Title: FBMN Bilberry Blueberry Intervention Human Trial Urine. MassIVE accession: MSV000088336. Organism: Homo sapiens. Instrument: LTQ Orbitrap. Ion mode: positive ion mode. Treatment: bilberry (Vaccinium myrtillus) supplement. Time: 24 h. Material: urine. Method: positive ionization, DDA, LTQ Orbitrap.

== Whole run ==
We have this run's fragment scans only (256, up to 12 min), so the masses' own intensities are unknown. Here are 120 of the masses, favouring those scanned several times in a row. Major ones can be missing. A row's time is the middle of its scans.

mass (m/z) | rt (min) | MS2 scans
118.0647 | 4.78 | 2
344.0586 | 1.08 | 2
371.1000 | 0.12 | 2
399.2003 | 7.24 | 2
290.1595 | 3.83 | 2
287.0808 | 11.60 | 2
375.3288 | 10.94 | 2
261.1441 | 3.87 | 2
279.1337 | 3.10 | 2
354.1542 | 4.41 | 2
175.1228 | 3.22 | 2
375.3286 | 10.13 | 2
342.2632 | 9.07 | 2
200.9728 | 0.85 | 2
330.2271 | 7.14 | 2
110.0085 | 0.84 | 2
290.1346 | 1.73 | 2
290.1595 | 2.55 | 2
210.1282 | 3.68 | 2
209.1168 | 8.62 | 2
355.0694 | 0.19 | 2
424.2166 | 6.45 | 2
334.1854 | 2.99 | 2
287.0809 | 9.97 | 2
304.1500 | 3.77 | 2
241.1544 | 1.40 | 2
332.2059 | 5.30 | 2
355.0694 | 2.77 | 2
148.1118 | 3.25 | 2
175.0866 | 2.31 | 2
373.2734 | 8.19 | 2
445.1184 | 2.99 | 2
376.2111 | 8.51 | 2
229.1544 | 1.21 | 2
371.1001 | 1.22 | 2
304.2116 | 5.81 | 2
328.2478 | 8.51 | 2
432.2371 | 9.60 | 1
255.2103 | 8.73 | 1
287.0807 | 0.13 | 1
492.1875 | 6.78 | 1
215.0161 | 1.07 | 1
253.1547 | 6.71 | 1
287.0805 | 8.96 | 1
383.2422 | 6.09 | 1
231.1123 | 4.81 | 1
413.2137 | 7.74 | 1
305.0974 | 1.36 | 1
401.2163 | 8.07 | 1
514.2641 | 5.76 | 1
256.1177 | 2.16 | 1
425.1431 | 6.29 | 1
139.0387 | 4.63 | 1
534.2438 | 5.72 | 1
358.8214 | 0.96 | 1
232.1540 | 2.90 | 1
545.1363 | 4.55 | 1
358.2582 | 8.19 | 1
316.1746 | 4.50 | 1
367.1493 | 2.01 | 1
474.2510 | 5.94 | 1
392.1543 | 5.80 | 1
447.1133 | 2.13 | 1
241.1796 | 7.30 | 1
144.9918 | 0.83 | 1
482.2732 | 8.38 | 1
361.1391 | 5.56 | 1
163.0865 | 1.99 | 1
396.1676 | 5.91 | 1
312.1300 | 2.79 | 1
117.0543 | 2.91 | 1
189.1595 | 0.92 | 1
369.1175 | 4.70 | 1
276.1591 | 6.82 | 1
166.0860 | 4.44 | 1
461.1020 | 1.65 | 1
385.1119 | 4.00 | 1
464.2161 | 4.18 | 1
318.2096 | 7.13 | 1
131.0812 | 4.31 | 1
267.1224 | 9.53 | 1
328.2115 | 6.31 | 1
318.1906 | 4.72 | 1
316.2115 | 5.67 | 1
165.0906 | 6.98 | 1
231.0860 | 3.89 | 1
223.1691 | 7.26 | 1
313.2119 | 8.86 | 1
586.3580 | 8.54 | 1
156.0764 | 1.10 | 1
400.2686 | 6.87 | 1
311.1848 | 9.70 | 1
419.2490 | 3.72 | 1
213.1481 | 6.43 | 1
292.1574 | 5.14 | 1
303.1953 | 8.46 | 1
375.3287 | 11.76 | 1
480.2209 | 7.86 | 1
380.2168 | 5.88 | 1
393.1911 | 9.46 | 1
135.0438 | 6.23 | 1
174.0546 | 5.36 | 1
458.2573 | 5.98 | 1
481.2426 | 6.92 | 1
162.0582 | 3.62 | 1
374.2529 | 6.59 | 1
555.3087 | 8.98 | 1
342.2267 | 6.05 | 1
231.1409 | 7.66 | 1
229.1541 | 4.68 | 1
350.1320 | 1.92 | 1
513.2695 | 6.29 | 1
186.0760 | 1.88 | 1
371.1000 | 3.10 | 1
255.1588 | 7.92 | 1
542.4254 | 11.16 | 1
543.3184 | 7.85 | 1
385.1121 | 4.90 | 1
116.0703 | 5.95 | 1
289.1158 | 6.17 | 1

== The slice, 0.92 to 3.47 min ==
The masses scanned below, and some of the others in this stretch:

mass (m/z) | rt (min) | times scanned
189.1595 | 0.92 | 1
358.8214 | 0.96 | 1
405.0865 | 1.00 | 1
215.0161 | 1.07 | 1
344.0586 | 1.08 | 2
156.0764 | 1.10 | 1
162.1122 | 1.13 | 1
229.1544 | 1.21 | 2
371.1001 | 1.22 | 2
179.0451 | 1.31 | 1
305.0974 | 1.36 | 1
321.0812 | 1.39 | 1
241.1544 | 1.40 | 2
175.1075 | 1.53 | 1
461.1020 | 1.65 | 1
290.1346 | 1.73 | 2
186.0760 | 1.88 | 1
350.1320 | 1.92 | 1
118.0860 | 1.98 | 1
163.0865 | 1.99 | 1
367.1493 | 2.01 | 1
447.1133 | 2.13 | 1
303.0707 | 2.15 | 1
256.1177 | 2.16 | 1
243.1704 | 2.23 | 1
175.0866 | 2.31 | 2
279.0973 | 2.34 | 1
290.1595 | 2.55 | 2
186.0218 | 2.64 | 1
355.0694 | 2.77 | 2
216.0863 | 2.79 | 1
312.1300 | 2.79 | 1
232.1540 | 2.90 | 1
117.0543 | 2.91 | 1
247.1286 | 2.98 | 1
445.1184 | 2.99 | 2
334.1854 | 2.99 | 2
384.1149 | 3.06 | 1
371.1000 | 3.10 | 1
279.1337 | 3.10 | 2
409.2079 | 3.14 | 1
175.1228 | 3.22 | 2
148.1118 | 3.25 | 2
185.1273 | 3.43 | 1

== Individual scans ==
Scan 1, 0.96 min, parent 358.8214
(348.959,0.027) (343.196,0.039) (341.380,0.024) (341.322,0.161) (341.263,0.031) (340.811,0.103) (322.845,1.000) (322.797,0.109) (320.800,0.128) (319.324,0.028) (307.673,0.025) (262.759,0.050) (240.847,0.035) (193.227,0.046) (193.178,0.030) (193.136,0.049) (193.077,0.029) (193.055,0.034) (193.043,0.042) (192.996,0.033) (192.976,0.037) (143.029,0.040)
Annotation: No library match. Formula: undetermined. Precursor loses H2O to 340.811, HCl to 322.845.

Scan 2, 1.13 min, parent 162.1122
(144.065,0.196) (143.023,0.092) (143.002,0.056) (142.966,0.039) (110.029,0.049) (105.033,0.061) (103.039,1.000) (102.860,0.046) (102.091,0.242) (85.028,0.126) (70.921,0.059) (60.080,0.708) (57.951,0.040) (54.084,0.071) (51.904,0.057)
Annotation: Ion formula C7H16NO3+; adduct and structure open. This scan alone may not settle the call. Confidence 0.98.
Peak assignments:
- 103.039 C4H7O3+ (C3H9N lost)
- 102.091 C5H12NO+ (C2H4O2 lost)
- 85.028 C4H5O2+
- 60.080 C3H10N+ (C4H6O3 lost)

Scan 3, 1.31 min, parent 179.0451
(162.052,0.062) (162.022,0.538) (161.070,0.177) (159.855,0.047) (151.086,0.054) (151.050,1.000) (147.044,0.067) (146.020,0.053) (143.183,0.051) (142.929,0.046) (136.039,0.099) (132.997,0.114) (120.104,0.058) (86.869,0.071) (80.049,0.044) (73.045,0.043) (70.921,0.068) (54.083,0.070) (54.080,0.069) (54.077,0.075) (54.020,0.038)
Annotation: Likely formula C8H6N2O3 ([M+H]+, ion C8H7N2O3+). Confidence 0.72.
Peak assignments:
- 151.050 C7H7N2O2+ (CO lost)
- 136.039 C7H6NO2+ (HNCO lost)
- 80.049 C5H6N+ (C3HNO3 lost)

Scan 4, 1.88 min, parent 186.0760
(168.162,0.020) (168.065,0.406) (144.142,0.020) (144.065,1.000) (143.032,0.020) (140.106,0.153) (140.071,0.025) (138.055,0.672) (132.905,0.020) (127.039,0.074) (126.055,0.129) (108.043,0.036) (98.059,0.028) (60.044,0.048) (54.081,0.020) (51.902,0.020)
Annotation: Ion formula C8H12NO4+; adduct and structure open. Confidence 1.00.
Peak assignments:
- 168.065 C8H10NO3+ (H2O lost)
- 144.065 C6H10NO3+ (C2H2O lost)
- 138.055 C7H8NO2+ (CH4O2 lost)
- 127.039 C6H7O3+ (C2H5NO lost)
- 126.055 C6H8NO2+ (C2H4O2 lost)
- 60.044 C2H6NO+ (C6H6O3 lost)

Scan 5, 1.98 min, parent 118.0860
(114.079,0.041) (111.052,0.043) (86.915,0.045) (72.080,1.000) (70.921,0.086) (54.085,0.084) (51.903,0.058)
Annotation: Ion formula C5H12NO2+; adduct and structure open. Confidence 1.00. Likely class: Carboxylic acids and derivatives.
Peak assignments:
- 72.080 C4H10N+ (CH2O2 lost)

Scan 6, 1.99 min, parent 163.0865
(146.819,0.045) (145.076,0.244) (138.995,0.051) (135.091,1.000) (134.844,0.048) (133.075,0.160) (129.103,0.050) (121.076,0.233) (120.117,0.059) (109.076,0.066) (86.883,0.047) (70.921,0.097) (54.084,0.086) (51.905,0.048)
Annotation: Ion formula C9H11N2O+; adduct and structure open. Confidence 1.00.
Peak assignments:
- 145.076 C9H9N2+ (H2O lost)
- 135.091 C8H11N2+ (CO lost)
- 133.075 C8H9N2+ (CH2O lost)
- 121.076 C7H9N2+ (C2H2O lost)
- 109.076 C6H9N2+ (C3H2O lost)

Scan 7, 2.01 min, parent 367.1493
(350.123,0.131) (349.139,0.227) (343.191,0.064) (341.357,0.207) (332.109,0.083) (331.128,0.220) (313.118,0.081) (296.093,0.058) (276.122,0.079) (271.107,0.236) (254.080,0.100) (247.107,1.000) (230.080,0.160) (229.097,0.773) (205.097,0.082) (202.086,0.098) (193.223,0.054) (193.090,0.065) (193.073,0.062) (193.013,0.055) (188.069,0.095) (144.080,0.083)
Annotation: Tentatively Tryptophan 2-C-mannoside, NC(Cc1c(C2OC(CO)C(O)C(O)C2O)[nH]c2ccccc12)C(=O)O (C17H22N2O7, [M+H]+). Confidence 0.55. Likely class: Indoles and derivatives.
Ranked candidates for C17H22N2O7 [M+H]+:
- 55% Tryptophan 2-C-mannoside, NC(Cc1c(C2OC(CO)C(O)C(O)C2O)[nH]c2ccccc12)C(=O)O
- 5% 1-beta-D-Glucopyranosyl-L-tryptophan, NC(Cc1cn(C2OC(CO)C(O)C(O)C2O)c2ccccc12)C(=O)O
- 5% O=C(O)C1Cc2c([nH]c3ccccc23)C(C(O)C(O)C(O)C(O)CO)N1
- 35% not listed
Peak assignments:
- 350.123 C17H20NO7+ (NH3 lost)
- 349.139 C17H21N2O6+ (H2O lost)
- 331.128 C17H19N2O5+ (2 H2O lost)
- 313.118 C17H17N2O4+ (3 H2O lost)
- 276.122 C15H18NO4+ (C2H5NO3 lost)
- 271.107 C15H15N2O3+
- 254.080 C15H12NO3+
- 247.107 C13H15N2O3+ (C4H8O4 lost)
- 230.080 C13H12NO3+ (C4H11NO4 lost)
- 229.097 C13H13N2O2+ (C4H10O5 lost)
- 205.097 C11H13N2O2+ (C6H10O5 lost)
- 202.086 C12H12NO2+ (C5H11NO5 lost)
- 193.013 C9H5O5+ (C8H18N2O2 lost)
- 188.069 C11H10NO2+ (C6H13NO5 lost)
- 144.080 C10H10N+

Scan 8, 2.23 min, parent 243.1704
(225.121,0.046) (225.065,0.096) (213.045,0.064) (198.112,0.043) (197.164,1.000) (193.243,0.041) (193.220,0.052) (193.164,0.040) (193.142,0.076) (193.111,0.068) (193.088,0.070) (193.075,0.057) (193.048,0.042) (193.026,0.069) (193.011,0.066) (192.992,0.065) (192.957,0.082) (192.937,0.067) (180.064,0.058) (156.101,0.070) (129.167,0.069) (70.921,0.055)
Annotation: Tentative composition C12H23N2O3+. Confidence 0.83.
Peak assignments:
- 198.112 C10H16NO3+ (C2H7N lost)
- 197.164 C11H21N2O+ (CH2O2 lost)
- 156.101 C8H14NO2+ (C4H9NO lost)

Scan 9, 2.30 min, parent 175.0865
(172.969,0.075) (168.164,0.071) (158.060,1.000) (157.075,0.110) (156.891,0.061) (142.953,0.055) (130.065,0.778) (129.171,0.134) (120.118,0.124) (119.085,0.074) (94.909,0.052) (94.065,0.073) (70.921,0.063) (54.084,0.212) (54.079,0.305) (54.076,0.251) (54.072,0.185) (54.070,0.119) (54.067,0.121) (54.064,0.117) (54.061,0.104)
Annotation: Likely formula C10H10N2O ([M+H]+, ion C10H11N2O+). Confidence 0.95.
Ranked candidates for C10H10N2O [M+H]+:
- 16% indole-3-acetamide, NC(=O)Cc1c[nH]c2ccccc12
- 6% (5-(pyridin-3-yl)furan-2-yl)methanamine, NCc1ccc(-c2cccnc2)o1
- 5% amino(quinolin-8-yl)methanol, NC(O)c1cccc2cccnc12
- 73% not listed
Peak assignments:
- 158.060 C10H8NO+ (NH3 lost)
- 157.075 C10H9N2+ (H2O lost)
- 130.065 C9H8N+ (CH3NO lost)
- 119.085 C9H11+ (CN2O lost)
- 94.065 C6H8N+ (C4H3NO lost)

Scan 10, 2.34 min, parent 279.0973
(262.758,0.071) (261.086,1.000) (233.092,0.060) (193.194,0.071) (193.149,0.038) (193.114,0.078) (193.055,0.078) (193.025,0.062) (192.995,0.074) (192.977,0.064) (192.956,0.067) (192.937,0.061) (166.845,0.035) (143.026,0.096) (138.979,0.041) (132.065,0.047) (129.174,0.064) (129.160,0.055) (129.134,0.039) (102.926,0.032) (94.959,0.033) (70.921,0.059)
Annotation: Tentative composition C13H15N2O5+. Confidence 0.87.
Ranked candidates for C13H14N2O5 [M+H]+:
- 17% 3-(6,7-dimethoxy-3-oxo-4H-quinoxalin-2-yl)propanoic acid, COc1cc2nc(CCC(=O)O)c(=O)[nH]c2cc1OC
- 83% not listed
Peak assignments:
- 261.086 C13H13N2O4+ (H2O lost)
- 233.092 C12H13N2O3+ (CH2O2 lost)
- 132.065 C5H10NO3+ (C8H5NO2 lost)

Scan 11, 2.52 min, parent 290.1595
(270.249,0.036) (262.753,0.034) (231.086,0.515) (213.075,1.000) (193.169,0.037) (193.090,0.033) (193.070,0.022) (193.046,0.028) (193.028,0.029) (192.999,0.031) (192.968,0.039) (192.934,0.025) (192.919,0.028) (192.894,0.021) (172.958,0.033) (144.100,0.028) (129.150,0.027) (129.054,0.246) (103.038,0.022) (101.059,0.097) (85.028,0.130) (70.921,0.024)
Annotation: Ion formula C13H24NO6+; adduct and structure open. Confidence 1.00.
Peak assignments:
- 231.086 C10H15O6+ (C3H9N lost)
- 213.075 C10H13O5+
- 129.054 C6H9O3+ (C7H15NO3 lost)
- 101.059 C5H9O2+ (C8H15NO4 lost)
- 85.028 C4H5O2+

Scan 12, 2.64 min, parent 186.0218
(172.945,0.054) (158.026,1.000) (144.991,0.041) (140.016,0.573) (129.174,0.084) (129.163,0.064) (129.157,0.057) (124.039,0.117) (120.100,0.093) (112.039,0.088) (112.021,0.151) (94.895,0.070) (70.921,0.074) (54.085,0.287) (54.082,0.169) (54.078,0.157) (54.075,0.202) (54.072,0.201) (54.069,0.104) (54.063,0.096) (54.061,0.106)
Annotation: Likely formula C7H7NO3S ([M+H]+, ion C7H8NO3S+). Confidence 0.99.
Peak assignments:
- 158.026 C6H8NO2S+ (CO lost)
- 140.016 C6H6NOS+ (CH2O2 lost)
- 124.039 C6H6NO2+ (CH2OS lost)
- 112.039 C5H6NO2+ (C2H2OS lost)
- 112.021 C5H6NS+ (C2H2O3 lost)

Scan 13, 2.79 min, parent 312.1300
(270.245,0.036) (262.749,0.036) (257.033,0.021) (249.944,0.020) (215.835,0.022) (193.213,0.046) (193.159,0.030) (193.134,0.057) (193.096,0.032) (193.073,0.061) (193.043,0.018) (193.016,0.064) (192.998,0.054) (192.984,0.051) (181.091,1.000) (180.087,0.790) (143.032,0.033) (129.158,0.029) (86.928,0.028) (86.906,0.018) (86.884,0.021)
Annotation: Ion formula C12H18N5O5+; adduct and structure open.

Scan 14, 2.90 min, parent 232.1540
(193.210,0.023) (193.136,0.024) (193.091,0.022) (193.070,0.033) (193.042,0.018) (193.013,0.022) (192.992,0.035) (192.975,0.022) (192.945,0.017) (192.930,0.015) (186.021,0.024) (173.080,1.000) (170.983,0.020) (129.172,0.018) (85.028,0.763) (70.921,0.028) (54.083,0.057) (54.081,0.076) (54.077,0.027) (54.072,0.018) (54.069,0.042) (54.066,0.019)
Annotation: Ion formula C11H22NO4+; adduct and structure open. This scan alone may not settle the call. Confidence 0.97.
Peak assignments:
- 173.080 C8H13O4+ (C3H9N lost)
- 85.028 C4H5O2+ (C7H17NO2 lost)

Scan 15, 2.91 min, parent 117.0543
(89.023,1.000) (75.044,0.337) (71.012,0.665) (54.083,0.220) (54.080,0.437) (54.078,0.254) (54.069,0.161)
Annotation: Likely formula C5H8O3 ([M+H]+, ion C5H9O3+). Confidence 0.99.
Ranked candidates for C5H8O3 [M+H]+:
- 44% Ethyl pyruvate, CCOC(=O)C(C)=O
- 10% 3-ethoxy-3H-dioxole, CCOC1C=COO1
- 46% not listed
Peak assignments:
- 89.023 C3H5O3+ (C2H4 lost)
- 75.044 C3H7O2+ (C2H2O lost)
- 71.012 C3H3O2+ (C2H6O lost)

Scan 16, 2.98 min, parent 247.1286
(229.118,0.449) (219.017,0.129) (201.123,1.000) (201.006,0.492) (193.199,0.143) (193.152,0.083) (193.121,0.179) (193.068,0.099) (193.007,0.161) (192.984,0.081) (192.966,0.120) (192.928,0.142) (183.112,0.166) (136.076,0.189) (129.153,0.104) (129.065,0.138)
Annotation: Ion formula C10H19N2O5+; adduct and structure open. Confidence 0.98.
Peak assignments:
- 229.118 C10H17N2O4+ (H2O lost)
- 201.123 C9H17N2O3+ (CH2O2 lost)
- 183.112 C9H15N2O2+ (CH2O2 + H2O lost)
- 136.076 C8H10NO+
- 129.065 C5H9N2O2+ (C5H10O3 lost)

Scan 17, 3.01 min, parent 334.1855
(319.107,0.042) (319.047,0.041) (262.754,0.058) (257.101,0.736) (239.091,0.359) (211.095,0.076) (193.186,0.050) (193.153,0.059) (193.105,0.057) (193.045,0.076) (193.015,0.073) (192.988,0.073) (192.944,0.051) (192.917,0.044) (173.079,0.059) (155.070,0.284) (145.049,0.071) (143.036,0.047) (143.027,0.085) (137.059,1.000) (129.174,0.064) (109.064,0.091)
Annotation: Tentative composition C15H28NO7+. Confidence 0.73.
Peak assignments:
- 257.101 C12H17O6+
- 239.091 C12H15O5+
- 155.070 C8H11O3+ (C7H17NO4 lost)
- 145.049 C6H9O4+ (C9H19NO3 lost)
- 137.059 C8H9O2+
- 109.064 C7H9O+

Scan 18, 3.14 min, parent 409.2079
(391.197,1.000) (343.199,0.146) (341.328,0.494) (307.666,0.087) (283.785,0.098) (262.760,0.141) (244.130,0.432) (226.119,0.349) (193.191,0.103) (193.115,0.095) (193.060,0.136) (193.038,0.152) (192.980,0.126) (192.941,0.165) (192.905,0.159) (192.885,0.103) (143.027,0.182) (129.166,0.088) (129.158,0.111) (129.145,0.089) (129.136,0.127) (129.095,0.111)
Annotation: Likely formula C19H28N4O6 ([M+H]+, ion C19H29N4O6+).

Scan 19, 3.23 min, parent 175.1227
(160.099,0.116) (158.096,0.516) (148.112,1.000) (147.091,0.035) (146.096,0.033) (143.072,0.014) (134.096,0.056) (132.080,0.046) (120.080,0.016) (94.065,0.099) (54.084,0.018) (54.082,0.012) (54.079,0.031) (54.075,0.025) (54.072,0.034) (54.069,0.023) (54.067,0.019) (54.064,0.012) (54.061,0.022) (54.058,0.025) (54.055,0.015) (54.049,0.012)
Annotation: Likely formula C11H14N2 ([M+H]+, ion C11H15N2+). Confidence 0.86.
Peak assignments:
- 158.096 C11H12N+ (NH3 lost)
- 148.112 C10H14N+ (HCN lost)
- 134.096 C9H12N+ (C2H3N lost)
- 132.080 C9H10N+ (C2H5N lost)
- 94.065 C6H8N+ (C5H7N lost)

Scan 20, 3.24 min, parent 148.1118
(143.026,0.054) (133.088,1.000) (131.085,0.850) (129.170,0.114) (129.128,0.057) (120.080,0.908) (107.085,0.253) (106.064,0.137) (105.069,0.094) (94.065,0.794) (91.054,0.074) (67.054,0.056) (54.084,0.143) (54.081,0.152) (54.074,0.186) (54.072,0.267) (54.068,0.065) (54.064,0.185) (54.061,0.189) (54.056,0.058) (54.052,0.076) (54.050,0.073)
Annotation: Ion formula C10H14N+; adduct and structure open. Confidence 1.00.
Peak assignments:
- 131.085 C10H11+ (NH3 lost)
- 120.080 C8H10N+ (C2H4 lost)
- 107.085 C8H11+ (C2H3N lost)
- 106.064 C7H8N+ (C3H6 lost)
- 105.069 C8H9+ (C2H5N lost)
- 94.065 C6H8N+ (C4H6 lost)
- 91.054 C7H7+ (C3H7N lost)
- 67.054 C5H7+ (C5H7N lost)

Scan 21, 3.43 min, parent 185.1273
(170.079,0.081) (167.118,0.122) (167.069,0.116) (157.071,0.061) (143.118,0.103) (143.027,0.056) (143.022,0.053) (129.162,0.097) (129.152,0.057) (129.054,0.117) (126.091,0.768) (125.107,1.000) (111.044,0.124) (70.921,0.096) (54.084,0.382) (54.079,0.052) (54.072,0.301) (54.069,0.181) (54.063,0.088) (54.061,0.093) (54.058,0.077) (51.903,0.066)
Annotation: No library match. Formula: undetermined. Precursor loses C2H2O to 143.118, C2H4O2 to 125.107.

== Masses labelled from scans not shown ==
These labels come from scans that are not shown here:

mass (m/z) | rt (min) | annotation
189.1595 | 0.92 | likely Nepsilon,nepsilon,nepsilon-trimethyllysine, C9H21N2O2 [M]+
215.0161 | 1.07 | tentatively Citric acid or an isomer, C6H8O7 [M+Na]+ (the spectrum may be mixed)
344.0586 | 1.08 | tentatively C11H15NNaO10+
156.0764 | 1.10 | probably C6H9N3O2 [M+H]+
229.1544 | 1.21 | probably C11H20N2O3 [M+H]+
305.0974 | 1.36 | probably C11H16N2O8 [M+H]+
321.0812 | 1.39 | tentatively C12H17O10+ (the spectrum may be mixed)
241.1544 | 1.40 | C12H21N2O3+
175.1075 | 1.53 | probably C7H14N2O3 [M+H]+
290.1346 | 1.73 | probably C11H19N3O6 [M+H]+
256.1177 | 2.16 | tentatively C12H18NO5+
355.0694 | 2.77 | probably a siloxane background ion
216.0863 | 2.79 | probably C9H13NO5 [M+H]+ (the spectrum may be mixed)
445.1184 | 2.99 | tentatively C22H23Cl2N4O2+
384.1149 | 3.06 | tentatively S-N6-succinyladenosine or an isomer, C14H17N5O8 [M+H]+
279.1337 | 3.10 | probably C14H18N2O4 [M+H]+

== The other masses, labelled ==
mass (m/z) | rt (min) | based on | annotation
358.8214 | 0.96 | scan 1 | unassigned
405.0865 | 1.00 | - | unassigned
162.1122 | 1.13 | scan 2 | probably C7H16NO3+
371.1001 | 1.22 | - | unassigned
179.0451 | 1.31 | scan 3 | probably C8H6N2O3 [M+H]+
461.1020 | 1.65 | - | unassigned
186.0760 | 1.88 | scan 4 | C8H12NO4+
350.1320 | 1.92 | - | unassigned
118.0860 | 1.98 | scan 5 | C5H12NO2+
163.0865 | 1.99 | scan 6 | C9H11N2O+
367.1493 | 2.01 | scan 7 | tentatively Tryptophan 2-C-mannoside, C17H22N2O7 [M+H]+
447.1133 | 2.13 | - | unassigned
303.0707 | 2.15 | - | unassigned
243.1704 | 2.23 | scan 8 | tentatively C12H23N2O3+
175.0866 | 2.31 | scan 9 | probably C10H10N2O [M+H]+
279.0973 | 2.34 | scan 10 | tentatively C13H15N2O5+
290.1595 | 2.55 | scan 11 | C13H24NO6+
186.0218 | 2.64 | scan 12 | probably C7H7NO3S [M+H]+
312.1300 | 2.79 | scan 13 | probably C12H18N5O5+
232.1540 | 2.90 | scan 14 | probably C11H22NO4+
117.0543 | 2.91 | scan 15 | probably C5H8O3 [M+H]+
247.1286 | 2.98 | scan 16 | C10H19N2O5+
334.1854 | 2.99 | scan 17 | tentatively C15H28NO7+
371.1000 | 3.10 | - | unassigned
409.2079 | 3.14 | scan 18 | probably C19H28N4O6 [M+H]+
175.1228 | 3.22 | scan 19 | probably C11H14N2 [M+H]+
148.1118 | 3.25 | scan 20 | C10H14N+
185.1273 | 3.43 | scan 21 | unassigned